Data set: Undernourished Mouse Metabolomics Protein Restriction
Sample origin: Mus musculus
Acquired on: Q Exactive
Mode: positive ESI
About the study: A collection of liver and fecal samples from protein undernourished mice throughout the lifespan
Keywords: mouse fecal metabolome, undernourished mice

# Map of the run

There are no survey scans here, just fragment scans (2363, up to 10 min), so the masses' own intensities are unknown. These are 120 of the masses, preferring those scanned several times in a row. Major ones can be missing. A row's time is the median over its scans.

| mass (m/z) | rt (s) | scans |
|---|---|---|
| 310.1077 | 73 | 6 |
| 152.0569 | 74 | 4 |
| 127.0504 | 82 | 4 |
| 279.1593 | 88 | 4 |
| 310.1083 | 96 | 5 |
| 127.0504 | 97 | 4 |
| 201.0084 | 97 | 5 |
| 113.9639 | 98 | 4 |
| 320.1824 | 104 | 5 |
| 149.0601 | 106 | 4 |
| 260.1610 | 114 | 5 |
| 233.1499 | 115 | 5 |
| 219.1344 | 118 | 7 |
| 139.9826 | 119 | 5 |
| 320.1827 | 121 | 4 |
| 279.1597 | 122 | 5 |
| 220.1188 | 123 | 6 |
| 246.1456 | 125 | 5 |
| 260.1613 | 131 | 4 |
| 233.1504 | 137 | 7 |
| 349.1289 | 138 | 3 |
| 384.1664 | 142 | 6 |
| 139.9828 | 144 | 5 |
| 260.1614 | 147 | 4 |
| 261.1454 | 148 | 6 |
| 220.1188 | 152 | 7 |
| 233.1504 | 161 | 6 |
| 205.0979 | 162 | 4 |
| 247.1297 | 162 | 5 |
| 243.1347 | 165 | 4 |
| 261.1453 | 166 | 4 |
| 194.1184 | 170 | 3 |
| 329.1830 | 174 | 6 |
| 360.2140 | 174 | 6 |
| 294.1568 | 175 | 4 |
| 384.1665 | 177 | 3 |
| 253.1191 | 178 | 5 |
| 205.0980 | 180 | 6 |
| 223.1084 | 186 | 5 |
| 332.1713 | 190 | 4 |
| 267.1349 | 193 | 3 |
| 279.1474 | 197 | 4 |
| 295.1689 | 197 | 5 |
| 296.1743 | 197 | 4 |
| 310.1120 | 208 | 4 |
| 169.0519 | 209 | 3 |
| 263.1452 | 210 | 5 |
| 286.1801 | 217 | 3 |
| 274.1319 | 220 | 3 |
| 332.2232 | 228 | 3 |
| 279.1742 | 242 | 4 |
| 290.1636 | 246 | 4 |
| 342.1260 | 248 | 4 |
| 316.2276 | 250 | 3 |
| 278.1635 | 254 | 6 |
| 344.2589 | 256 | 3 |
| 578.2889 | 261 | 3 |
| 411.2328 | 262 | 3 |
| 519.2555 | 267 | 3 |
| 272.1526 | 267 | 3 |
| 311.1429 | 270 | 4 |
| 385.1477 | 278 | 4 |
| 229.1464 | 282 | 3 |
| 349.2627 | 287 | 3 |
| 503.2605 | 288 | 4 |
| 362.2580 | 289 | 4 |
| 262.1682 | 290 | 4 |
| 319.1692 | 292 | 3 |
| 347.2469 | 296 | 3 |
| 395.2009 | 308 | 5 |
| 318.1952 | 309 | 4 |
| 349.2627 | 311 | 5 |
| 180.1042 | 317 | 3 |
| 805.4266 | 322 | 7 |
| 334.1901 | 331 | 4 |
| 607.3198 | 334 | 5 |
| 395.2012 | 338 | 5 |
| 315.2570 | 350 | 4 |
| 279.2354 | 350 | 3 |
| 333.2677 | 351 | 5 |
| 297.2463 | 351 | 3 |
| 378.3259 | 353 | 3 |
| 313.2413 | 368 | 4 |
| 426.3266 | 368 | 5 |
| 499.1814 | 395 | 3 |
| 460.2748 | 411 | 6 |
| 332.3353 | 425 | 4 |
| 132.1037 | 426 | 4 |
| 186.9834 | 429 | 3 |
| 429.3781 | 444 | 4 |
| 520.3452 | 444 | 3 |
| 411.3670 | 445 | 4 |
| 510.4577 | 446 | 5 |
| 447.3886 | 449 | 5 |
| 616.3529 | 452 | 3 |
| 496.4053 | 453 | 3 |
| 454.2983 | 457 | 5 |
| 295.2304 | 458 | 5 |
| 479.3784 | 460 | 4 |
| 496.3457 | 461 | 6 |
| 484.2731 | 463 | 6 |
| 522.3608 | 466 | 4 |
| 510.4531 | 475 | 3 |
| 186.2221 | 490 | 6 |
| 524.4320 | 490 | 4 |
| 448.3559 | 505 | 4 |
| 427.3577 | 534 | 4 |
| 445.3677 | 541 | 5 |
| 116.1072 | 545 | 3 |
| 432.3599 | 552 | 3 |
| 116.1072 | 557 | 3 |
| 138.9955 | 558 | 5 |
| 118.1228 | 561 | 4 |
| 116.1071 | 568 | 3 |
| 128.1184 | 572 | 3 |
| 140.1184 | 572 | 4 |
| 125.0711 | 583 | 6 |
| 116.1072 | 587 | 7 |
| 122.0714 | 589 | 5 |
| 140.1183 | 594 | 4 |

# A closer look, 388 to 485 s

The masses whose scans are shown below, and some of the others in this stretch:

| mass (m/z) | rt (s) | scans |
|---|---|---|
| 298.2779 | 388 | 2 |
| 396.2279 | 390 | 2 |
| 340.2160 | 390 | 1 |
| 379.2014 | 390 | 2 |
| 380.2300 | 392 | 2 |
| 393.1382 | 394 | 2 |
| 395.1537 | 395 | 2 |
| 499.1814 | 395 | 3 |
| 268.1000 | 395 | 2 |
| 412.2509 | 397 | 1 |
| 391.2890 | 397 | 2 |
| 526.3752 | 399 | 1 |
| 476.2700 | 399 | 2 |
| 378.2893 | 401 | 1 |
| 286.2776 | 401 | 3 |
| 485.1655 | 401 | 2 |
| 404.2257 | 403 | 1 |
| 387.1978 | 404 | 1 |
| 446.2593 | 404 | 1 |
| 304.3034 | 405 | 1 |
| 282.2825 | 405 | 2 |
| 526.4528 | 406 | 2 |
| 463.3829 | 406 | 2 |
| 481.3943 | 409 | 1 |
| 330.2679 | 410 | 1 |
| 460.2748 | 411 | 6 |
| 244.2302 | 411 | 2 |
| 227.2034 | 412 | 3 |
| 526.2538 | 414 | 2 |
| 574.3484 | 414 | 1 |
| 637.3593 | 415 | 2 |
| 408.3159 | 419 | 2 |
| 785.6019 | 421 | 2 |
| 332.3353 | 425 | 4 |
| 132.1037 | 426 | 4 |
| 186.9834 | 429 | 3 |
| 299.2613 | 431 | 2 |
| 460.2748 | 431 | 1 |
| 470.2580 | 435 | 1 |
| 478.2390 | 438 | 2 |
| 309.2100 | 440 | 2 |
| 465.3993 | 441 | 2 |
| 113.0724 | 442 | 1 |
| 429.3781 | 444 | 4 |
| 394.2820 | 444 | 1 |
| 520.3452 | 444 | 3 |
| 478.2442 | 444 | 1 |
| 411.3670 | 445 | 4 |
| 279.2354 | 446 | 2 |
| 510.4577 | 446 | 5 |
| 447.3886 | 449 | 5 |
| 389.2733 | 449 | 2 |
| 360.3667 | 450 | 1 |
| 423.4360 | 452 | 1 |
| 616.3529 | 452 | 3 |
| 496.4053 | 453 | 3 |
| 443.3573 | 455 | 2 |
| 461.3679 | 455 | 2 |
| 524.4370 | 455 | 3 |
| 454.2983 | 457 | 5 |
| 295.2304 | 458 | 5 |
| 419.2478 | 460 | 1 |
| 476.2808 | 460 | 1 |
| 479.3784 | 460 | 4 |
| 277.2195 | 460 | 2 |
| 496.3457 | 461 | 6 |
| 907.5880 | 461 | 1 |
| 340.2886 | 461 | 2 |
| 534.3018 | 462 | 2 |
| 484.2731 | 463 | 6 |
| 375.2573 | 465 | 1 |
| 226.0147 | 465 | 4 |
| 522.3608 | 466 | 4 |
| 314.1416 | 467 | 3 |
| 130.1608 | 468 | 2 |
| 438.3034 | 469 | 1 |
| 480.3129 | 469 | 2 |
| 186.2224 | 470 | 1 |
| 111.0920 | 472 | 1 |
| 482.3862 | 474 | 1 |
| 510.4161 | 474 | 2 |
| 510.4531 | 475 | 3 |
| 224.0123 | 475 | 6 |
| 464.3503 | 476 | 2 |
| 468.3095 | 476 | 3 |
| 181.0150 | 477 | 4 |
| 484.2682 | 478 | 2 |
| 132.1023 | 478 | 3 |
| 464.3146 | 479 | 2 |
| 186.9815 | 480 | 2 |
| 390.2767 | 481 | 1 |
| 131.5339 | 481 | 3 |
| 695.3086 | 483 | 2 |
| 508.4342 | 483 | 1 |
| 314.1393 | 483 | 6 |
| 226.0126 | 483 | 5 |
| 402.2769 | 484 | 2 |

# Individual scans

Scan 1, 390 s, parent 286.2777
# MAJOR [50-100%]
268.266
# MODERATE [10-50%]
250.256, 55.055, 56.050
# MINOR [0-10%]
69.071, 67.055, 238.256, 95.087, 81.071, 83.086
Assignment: Precursor loses H2O to 268.266, 2 H2O to 250.256. Low-mass fragments fit 83.086 C6H11+, 81.071 C6H9+, 69.071 C5H9+, 67.055 C5H7+, 56.050 C3H6N+, 55.055 C4H7+. No formula scored well. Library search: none.

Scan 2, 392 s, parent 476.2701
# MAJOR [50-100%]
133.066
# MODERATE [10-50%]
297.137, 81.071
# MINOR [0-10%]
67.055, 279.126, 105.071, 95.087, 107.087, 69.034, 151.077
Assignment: Ion formula probably C23H42NO7S+. A better scan would help confirm this. Some main peaks are unassigned, so the spectrum may be mixed.

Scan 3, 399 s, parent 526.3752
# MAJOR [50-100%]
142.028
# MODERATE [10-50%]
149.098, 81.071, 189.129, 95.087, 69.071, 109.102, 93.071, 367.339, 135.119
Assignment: Low-mass fragments fit 109.102 C8H13+, 95.087 C7H11+, 93.071 C7H9+, 81.071 C6H9+, 69.071 C5H9+. No formula scored well. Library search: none.

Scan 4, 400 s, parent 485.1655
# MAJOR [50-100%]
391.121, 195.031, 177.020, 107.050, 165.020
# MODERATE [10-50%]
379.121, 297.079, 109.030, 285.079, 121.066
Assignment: Low-mass fragments fit 109.030 C6H5O2+, 107.050 C7H7O+. No formula scored well. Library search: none.

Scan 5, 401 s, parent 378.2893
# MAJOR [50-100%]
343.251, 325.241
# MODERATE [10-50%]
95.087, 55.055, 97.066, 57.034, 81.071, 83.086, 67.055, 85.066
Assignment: Ion formula probably C19H40NO6+. A better scan would help confirm this. (p = 0.63).
Annotated peaks: m/z 343.251 C19H35O5+ loss of H2O + NH3 | m/z 97.066 C6H9O+ | m/z 95.087 C7H11+ | m/z 85.066 C5H9O+ | m/z 83.086 C6H11+ | m/z 81.071 C6H9+ | m/z 67.055 C5H7+ | m/z 57.034 C3H5O+ | m/z 55.055 C4H7+

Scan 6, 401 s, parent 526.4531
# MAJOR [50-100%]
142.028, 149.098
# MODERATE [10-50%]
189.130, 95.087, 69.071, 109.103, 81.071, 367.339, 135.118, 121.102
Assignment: Low-mass fragments fit 135.118 C10H15+, 121.102 C9H13+, 109.103 C8H13+, 95.087 C7H11+, 81.071 C6H9+, 69.071 C5H9+. No formula scored well. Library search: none.

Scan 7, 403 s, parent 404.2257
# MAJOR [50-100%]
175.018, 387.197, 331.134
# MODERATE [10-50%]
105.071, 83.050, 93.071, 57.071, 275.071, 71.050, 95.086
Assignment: Precursor loses NH3 to 387.197. Low-mass fragments fit 105.071 C8H9+, 95.086 C7H11+, 93.071 C7H9+, 71.050 C4H7O+, 57.071 C4H9+. Tentative formulas, best first: C26H30NO3+, score 0.24. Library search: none.

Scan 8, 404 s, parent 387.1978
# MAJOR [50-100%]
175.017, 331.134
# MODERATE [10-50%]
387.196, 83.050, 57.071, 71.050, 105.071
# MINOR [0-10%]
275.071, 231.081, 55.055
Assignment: Precursor loses C4H8 to 331.134. Low-mass fragments fit 105.071 C8H9+, 57.071 C4H9+. Tentative formulas, best first: C26H27O3+, score 0.29. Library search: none.

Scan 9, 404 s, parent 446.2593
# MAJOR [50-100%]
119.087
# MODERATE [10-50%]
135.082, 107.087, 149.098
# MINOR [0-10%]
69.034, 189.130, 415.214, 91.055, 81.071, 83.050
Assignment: Low-mass fragments fit 107.087 C8H11+, 91.055 C7H7+. No formula scored well. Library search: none.

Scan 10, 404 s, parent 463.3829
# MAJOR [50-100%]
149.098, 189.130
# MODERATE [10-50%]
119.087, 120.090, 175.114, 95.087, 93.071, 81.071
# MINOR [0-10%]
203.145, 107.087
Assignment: Ion formula C29H51O4+; adduct and structure open. A better scan would help confirm this. Some main peaks are unassigned, so the spectrum may be mixed.

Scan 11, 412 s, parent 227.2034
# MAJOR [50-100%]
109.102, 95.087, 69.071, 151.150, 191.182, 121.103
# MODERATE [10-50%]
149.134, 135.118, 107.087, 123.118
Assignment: Precursor loses 2 H2O to 191.182. Low-mass fragments fit 123.118 C9H15+, 109.102 C8H13+, 95.087 C7H11+, 69.071 C5H9+. No formula scored well. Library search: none.

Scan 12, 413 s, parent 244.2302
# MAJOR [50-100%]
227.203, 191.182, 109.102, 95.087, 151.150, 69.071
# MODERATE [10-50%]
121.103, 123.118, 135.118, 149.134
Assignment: Precursor loses NH3 to 227.203. No formula scored well. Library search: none.

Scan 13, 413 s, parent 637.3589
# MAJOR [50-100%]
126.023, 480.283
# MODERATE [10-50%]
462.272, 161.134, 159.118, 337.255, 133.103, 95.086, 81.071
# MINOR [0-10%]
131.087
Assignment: Ion formula probably C33H53N2O8S+. A better scan would help confirm this. (p = 0.68).
Annotated peaks: m/z 126.023 C2H8NO3S+ | m/z 95.086 C7H11+ | m/z 81.071 C6H9+

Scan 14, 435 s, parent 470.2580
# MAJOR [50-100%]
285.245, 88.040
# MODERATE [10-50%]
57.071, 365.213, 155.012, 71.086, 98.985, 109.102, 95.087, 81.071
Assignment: Low-mass fragments fit 109.102 C8H13+, 95.087 C7H11+, 88.040 C3H6NO2+, 81.071 C6H9+, 71.086 C5H11+, 57.071 C4H9+. Tentative formulas, best first: C24H40NO6S+, score 0.37. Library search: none.

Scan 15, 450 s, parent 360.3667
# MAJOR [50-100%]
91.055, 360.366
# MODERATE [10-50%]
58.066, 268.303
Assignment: [M]+ of C25H46N: Cetalkonium, CCCCCCCCCCCCCCCC[N+](C)(C)Cc1ccccc1, or an isomer much like it. (p = 0.97). Likely class: Benzene and substituted derivatives.
Annotated peaks: m/z 360.366 C25H46N+ precursor | m/z 91.055 C7H7+ | m/z 58.066 C3H8N+

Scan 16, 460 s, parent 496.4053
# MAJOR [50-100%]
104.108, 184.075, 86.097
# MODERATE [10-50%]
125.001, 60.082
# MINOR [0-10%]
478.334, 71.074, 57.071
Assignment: Low-mass fragments fit 104.108 C5H14NO+, 86.097 C5H12N+, 60.082 C3H10N+. No formula scored well. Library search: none.

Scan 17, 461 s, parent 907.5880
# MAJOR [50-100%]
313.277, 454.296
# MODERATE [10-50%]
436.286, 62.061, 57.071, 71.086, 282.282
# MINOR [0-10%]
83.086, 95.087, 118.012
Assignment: Ion formula C42H89N2O14P2+; adduct and structure open. (p = 0.99). Likely class: Glycerophospholipids.
Annotated peaks: m/z 282.282 C18H36NO+ | m/z 118.012 C3H4NO4+ | m/z 95.087 C7H11+ | m/z 83.086 C6H11+ | m/z 71.086 C5H11+ | m/z 62.061 C2H8NO+ | m/z 57.071 C4H9+

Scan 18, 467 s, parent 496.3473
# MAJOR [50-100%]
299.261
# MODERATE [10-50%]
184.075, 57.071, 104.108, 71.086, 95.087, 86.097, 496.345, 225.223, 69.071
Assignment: Low-mass fragments fit 104.108 C5H14NO+, 95.087 C7H11+, 86.097 C5H12N+, 71.086 C5H11+, 69.071 C5H9+, 57.071 C4H9+. Tentative formulas, best first: C28H50NO4S+, score 0.46; C24H50NO9+, score 0.32. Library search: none.

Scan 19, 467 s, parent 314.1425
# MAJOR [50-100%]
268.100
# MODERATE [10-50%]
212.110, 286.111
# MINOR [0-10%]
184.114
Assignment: Precursor loses C2H4 to 286.111, C2H6O to 268.100. Tentative formulas, best first: C15H24NO4S+, score 0.62. If right, neutral C15H23NO4S, [M+H]+. If C15H24NO4S+: fragments: 286.111 C13H20NO4S+, 268.100 C13H18NO3S+, 212.110 C11H18NOS+, 184.114 C10H18NS+. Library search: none.

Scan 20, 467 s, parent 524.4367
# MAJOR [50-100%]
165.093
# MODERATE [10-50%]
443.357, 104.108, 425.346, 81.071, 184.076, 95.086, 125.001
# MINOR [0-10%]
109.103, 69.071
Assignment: Ion formula probably C31H58NO5+. A better scan would help confirm this. Some main peaks are unassigned, so the spectrum may be mixed.

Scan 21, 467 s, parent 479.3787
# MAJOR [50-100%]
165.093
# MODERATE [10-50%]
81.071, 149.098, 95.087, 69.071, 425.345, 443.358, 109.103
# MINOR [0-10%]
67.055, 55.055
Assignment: Ion formula C29H51O5+; adduct and structure open. Some main peaks are unassigned, so the spectrum may be mixed.

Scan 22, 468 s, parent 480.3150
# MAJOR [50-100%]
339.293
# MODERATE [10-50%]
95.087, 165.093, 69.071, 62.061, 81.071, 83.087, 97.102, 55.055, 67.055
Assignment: Ion formula probably C27H46NO4S+. The call may need more than this one scan. (p = 0.62).
Annotated peaks: m/z 165.093 C10H13O2+ | m/z 97.102 C7H13+ | m/z 95.087 C7H11+ | m/z 83.087 C6H11+ | m/z 81.071 C6H9+ | m/z 69.071 C5H9+ | m/z 67.055 C5H7+ | m/z 62.061 C2H8NO+ | m/z 55.055 C4H7+

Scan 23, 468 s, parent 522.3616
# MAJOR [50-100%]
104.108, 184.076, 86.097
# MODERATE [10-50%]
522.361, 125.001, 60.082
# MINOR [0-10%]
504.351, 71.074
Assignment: Ion formula probably C26H53NO7P+. A better scan would help confirm this. (p = 0.81).
Annotated peaks: m/z 522.361 C26H53NO7P+ precursor | m/z 184.076 C12H10NO+ | m/z 125.001 C2H6O4P+ | m/z 104.108 C5H14NO+ | m/z 86.097 C5H12N+ | m/z 60.082 C3H10N+

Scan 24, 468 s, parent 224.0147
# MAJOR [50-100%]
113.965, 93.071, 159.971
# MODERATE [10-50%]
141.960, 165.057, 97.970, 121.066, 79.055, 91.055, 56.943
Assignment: No formula scored well. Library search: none.

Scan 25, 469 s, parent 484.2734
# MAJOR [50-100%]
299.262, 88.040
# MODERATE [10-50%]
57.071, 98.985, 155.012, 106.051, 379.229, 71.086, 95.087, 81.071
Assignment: Low-mass fragments fit 95.087 C7H11+, 88.040 C3H6NO2+, 81.071 C6H9+, 71.086 C5H11+, 57.071 C4H9+. No formula scored well. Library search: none.

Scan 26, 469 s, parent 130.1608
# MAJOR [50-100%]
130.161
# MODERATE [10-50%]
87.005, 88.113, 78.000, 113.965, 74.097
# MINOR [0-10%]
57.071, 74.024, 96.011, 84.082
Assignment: Precursor loses C3H6 to 88.113, C4H8 to 74.097. Low-mass fragments fit 88.113 C5H14N+, 74.097 C4H12N+, 57.071 C4H9+. No formula scored well. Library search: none.

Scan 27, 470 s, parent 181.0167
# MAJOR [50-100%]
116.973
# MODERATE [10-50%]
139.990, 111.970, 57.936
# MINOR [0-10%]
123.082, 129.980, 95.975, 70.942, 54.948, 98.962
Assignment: Likely inorganic or metal-containing ion. (p = 0.80)

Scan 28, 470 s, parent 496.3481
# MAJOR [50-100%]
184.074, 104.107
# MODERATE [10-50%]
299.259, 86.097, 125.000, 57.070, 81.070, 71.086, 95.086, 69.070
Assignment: Low-mass fragments fit 104.107 C5H14NO+, 95.086 C7H11+, 86.097 C5H12N+, 81.070 C6H9+, 71.086 C5H11+, 69.070 C5H9+, 57.070 C4H9+. Tentative formulas, best first: C24H50NO9+, score 0.33; C28H50NO4S+, score 0.24. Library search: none.

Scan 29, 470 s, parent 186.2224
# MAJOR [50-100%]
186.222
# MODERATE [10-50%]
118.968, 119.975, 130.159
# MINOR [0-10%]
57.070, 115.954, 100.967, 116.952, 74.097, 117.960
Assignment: Ion formula C12H28N+; adduct and structure open.

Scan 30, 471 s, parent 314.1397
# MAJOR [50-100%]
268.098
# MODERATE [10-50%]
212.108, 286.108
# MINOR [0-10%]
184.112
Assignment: Tentatively Coumarin 314, CCOC(=O)c1cc2cc3c4c(c2oc1=O)CCCN4CCC3 (C18H19NO4, [M+H]+). (p = 0.52).
Annotated peaks: m/z 286.108 C16H16NO4+ loss of C2H4 | m/z 268.098 C16H14NO3+ loss of C2H6O | m/z 212.108 C14H14NO+ | m/z 184.112 C13H14N+
Possible structures for C18H19NO4 [M+H]+ (probability): Coumarin 314, CCOC(=O)c1cc2cc3c4c(c2oc1=O)CCCN4CCC3 52% | not listed 48%

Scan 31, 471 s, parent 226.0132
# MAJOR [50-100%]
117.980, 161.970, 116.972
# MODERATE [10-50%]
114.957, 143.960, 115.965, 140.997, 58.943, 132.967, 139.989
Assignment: Likely inorganic or metal-containing ion. (p = 0.80)

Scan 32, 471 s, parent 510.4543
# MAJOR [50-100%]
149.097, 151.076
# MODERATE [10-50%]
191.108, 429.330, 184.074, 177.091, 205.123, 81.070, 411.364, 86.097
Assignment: Tentative formulas, best first: C31H60NO4+, score 0.68. If C31H60NO4+: assigned ions: 411.364 C29H47O+, 205.123 C13H17O2+, 191.108 C12H15O2+, 177.091 C11H13O2+, 151.076 C9H11O2+, 149.097 C10H13O+, 86.097 C5H12N+, 81.070 C6H9+. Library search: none.

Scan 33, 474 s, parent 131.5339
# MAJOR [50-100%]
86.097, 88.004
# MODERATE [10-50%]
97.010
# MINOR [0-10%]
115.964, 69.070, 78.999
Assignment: No formula scored well. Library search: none.

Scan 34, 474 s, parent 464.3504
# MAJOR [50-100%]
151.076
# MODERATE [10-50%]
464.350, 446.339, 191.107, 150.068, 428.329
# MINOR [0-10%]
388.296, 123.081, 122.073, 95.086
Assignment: Precursor loses H2O to 446.339, 2 H2O to 428.329. Low-mass fragments fit 95.086 C7H11+. Tentative formulas, best first: C26H46N3O4+, score 0.49. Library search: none.

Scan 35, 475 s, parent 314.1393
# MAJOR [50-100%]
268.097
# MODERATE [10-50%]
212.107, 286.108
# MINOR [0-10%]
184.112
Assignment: Tentatively Coumarin 314, CCOC(=O)c1cc2cc3c4c(c2oc1=O)CCCN4CCC3 (C18H19NO4, [M+H]+). (p = 0.52). Likely class: Coumarins and derivatives.
Annotated peaks: m/z 286.108 C16H16NO4+ loss of C2H4 | m/z 268.097 C16H14NO3+ loss of C2H6O | m/z 212.107 C14H14NO+ | m/z 184.112 C13H14N+
Possible structures for C18H19NO4 [M+H]+ (probability): Coumarin 314, CCOC(=O)c1cc2cc3c4c(c2oc1=O)CCCN4CCC3 52% | not listed 48%

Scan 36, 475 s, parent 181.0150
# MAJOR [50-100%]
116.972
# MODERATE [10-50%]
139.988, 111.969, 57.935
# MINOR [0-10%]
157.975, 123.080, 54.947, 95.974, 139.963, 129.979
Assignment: Likely inorganic or metal-containing ion. (p = 0.80)

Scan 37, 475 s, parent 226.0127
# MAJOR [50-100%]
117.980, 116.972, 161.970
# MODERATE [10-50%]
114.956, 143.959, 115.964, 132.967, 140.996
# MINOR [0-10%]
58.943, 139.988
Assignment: Likely inorganic or metal-containing ion. (p = 0.80)

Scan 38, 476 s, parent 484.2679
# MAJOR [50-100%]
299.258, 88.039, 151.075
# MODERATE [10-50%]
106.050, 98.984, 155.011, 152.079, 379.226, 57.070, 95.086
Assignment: Tentatively the lipid LPS 15:0 (C21H42NO9P, [M+H]+). (p = 0.59).
Annotated peaks: m/z 379.226 C18H36O6P+ | m/z 299.258 C18H35O3+ | m/z 155.011 C3H8O5P+ | m/z 151.075 C9H11O2+ | m/z 106.050 C3H8NO3+ | m/z 98.984 H4O4P+ | m/z 95.086 C7H11+ | m/z 88.039 C3H6NO2+ | m/z 57.070 C4H9+

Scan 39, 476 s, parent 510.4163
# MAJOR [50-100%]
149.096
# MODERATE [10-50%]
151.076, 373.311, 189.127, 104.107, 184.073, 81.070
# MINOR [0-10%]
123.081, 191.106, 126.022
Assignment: Low-mass fragments fit 104.107 C5H14NO+, 81.070 C6H9+. No formula scored well. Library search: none.

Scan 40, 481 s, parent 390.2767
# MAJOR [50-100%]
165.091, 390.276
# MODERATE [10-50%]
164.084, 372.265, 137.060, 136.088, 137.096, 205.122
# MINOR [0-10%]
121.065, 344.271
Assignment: Best formula C22H35N3O3 as [M+H]+; not identified further.
Annotated peaks: m/z 390.276 C22H36N3O3+ precursor | m/z 372.265 C22H34N3O2+ loss of H2O | m/z 344.271 C21H34N3O+ loss of CH2O2 | m/z 205.122 C13H17O2+ | m/z 165.091 C10H13O2+ | m/z 137.096 C9H13O+ | m/z 137.060 C8H9O2+ | m/z 121.065 C8H9O+

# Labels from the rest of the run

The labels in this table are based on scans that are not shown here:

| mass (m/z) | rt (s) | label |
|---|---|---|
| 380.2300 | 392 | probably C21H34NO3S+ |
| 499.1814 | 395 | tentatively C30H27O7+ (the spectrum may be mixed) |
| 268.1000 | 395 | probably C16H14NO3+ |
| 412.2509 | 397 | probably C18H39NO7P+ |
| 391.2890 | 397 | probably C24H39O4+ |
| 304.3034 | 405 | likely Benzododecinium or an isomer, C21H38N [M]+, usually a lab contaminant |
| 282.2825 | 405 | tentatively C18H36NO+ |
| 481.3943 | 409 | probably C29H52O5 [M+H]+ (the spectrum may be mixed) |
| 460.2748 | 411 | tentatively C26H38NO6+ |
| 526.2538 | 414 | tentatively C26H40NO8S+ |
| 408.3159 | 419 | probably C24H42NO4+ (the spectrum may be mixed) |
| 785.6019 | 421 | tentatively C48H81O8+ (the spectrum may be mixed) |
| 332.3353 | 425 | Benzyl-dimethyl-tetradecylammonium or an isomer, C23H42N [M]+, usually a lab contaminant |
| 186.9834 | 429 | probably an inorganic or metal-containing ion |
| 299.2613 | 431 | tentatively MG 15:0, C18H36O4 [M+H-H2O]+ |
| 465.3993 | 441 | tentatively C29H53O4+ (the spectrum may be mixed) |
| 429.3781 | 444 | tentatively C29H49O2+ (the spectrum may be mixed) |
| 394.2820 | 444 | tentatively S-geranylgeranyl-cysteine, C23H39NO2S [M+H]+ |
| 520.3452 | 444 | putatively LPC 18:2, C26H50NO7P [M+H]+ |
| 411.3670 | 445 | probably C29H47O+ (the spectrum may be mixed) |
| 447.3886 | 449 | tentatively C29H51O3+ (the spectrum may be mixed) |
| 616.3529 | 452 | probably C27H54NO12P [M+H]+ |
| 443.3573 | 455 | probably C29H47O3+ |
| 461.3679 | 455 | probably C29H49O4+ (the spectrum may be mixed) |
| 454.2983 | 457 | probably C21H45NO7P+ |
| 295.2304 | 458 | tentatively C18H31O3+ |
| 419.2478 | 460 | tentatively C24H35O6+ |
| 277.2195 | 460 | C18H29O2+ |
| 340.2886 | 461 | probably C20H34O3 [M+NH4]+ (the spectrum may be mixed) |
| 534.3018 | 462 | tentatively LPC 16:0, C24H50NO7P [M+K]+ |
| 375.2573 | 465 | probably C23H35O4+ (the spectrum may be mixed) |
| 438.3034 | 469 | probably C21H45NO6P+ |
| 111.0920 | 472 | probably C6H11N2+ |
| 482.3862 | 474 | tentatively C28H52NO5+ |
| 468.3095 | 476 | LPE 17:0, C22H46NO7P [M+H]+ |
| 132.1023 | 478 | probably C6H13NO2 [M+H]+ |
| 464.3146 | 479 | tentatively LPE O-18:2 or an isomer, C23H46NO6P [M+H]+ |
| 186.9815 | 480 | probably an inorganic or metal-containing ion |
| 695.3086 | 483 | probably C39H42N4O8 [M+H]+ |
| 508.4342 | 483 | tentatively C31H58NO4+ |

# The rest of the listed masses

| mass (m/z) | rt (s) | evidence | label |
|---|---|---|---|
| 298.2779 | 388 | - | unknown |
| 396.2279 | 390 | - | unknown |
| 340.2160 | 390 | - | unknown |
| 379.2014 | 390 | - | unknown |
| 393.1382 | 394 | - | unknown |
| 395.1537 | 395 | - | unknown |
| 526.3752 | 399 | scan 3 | unknown |
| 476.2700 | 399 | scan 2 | tentatively C23H42NO7S+ (the spectrum may be mixed) |
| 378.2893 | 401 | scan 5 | tentatively C19H40NO6+ |
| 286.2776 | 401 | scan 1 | unknown |
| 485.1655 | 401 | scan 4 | unknown |
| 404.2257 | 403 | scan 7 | unknown |
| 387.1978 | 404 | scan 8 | unknown |
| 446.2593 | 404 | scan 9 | unknown |
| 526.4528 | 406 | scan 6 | unknown |
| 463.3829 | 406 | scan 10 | probably C29H51O4+ (the spectrum may be mixed) |
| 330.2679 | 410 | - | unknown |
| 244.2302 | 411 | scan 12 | unknown |
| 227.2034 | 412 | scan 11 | unknown |
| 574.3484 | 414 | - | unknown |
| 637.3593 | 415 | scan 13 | tentatively C33H53N2O8S+ |
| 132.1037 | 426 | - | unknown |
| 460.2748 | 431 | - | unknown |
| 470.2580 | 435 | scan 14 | unknown |
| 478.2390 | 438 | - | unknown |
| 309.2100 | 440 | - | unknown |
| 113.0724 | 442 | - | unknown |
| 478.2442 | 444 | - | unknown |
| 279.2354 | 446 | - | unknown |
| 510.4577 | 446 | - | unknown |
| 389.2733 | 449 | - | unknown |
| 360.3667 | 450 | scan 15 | Cetalkonium or an isomer, C25H46N [M]+, usually a lab contaminant |
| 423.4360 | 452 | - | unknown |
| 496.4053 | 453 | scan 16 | unknown |
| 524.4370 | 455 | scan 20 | tentatively C31H58NO5+ (the spectrum may be mixed) |
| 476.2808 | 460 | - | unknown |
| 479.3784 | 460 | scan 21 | probably C29H51O5+ (the spectrum may be mixed) |
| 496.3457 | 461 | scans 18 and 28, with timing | probably [M+H]+ of the molecule that gives 534.3018 (tentatively LPC 16:0) |
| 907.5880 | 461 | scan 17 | C42H89N2O14P2+ |
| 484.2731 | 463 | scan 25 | unknown |
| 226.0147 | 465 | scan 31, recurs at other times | probably an inorganic or metal-containing ion (perhaps background, or a peak's tail) |
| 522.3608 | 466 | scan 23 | tentatively C26H53NO7P+ |
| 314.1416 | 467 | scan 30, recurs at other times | tentatively Coumarin 314, C18H19NO4 [M+H]+, usually a lab contaminant (perhaps background, or a peak's tail) |
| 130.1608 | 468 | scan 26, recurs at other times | unknown (perhaps background, or a peak's tail) |
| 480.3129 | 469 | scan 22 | tentatively C27H46NO4S+ |
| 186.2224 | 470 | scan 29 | probably C12H28N+ |
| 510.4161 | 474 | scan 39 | unknown |
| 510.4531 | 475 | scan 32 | unknown |
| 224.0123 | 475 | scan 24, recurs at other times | unknown (perhaps background, or a peak's tail) |
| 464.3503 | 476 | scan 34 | unknown |
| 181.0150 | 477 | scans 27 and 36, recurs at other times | probably an inorganic or metal-containing ion (perhaps background, or a peak's tail) |
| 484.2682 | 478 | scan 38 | tentatively LPS 15:0, C21H42NO9P [M+H]+ |
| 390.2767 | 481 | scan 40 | probably C22H35N3O3 [M+H]+ |
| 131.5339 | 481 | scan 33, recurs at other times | unknown (perhaps background, or a peak's tail) |
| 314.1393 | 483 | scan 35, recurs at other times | tentatively Coumarin 314, C18H19NO4 [M+H]+, usually a lab contaminant (perhaps background, or a peak's tail) |
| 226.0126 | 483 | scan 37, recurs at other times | probably an inorganic or metal-containing ion (perhaps background, or a peak's tail) |
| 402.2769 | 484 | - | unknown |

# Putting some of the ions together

- At 462 s, 2 masses probably come from one molecule, tentatively LPC 16:0 (C24H50NO7P): 534.3018 [M+K]+ and 496.3457 [M+H]+.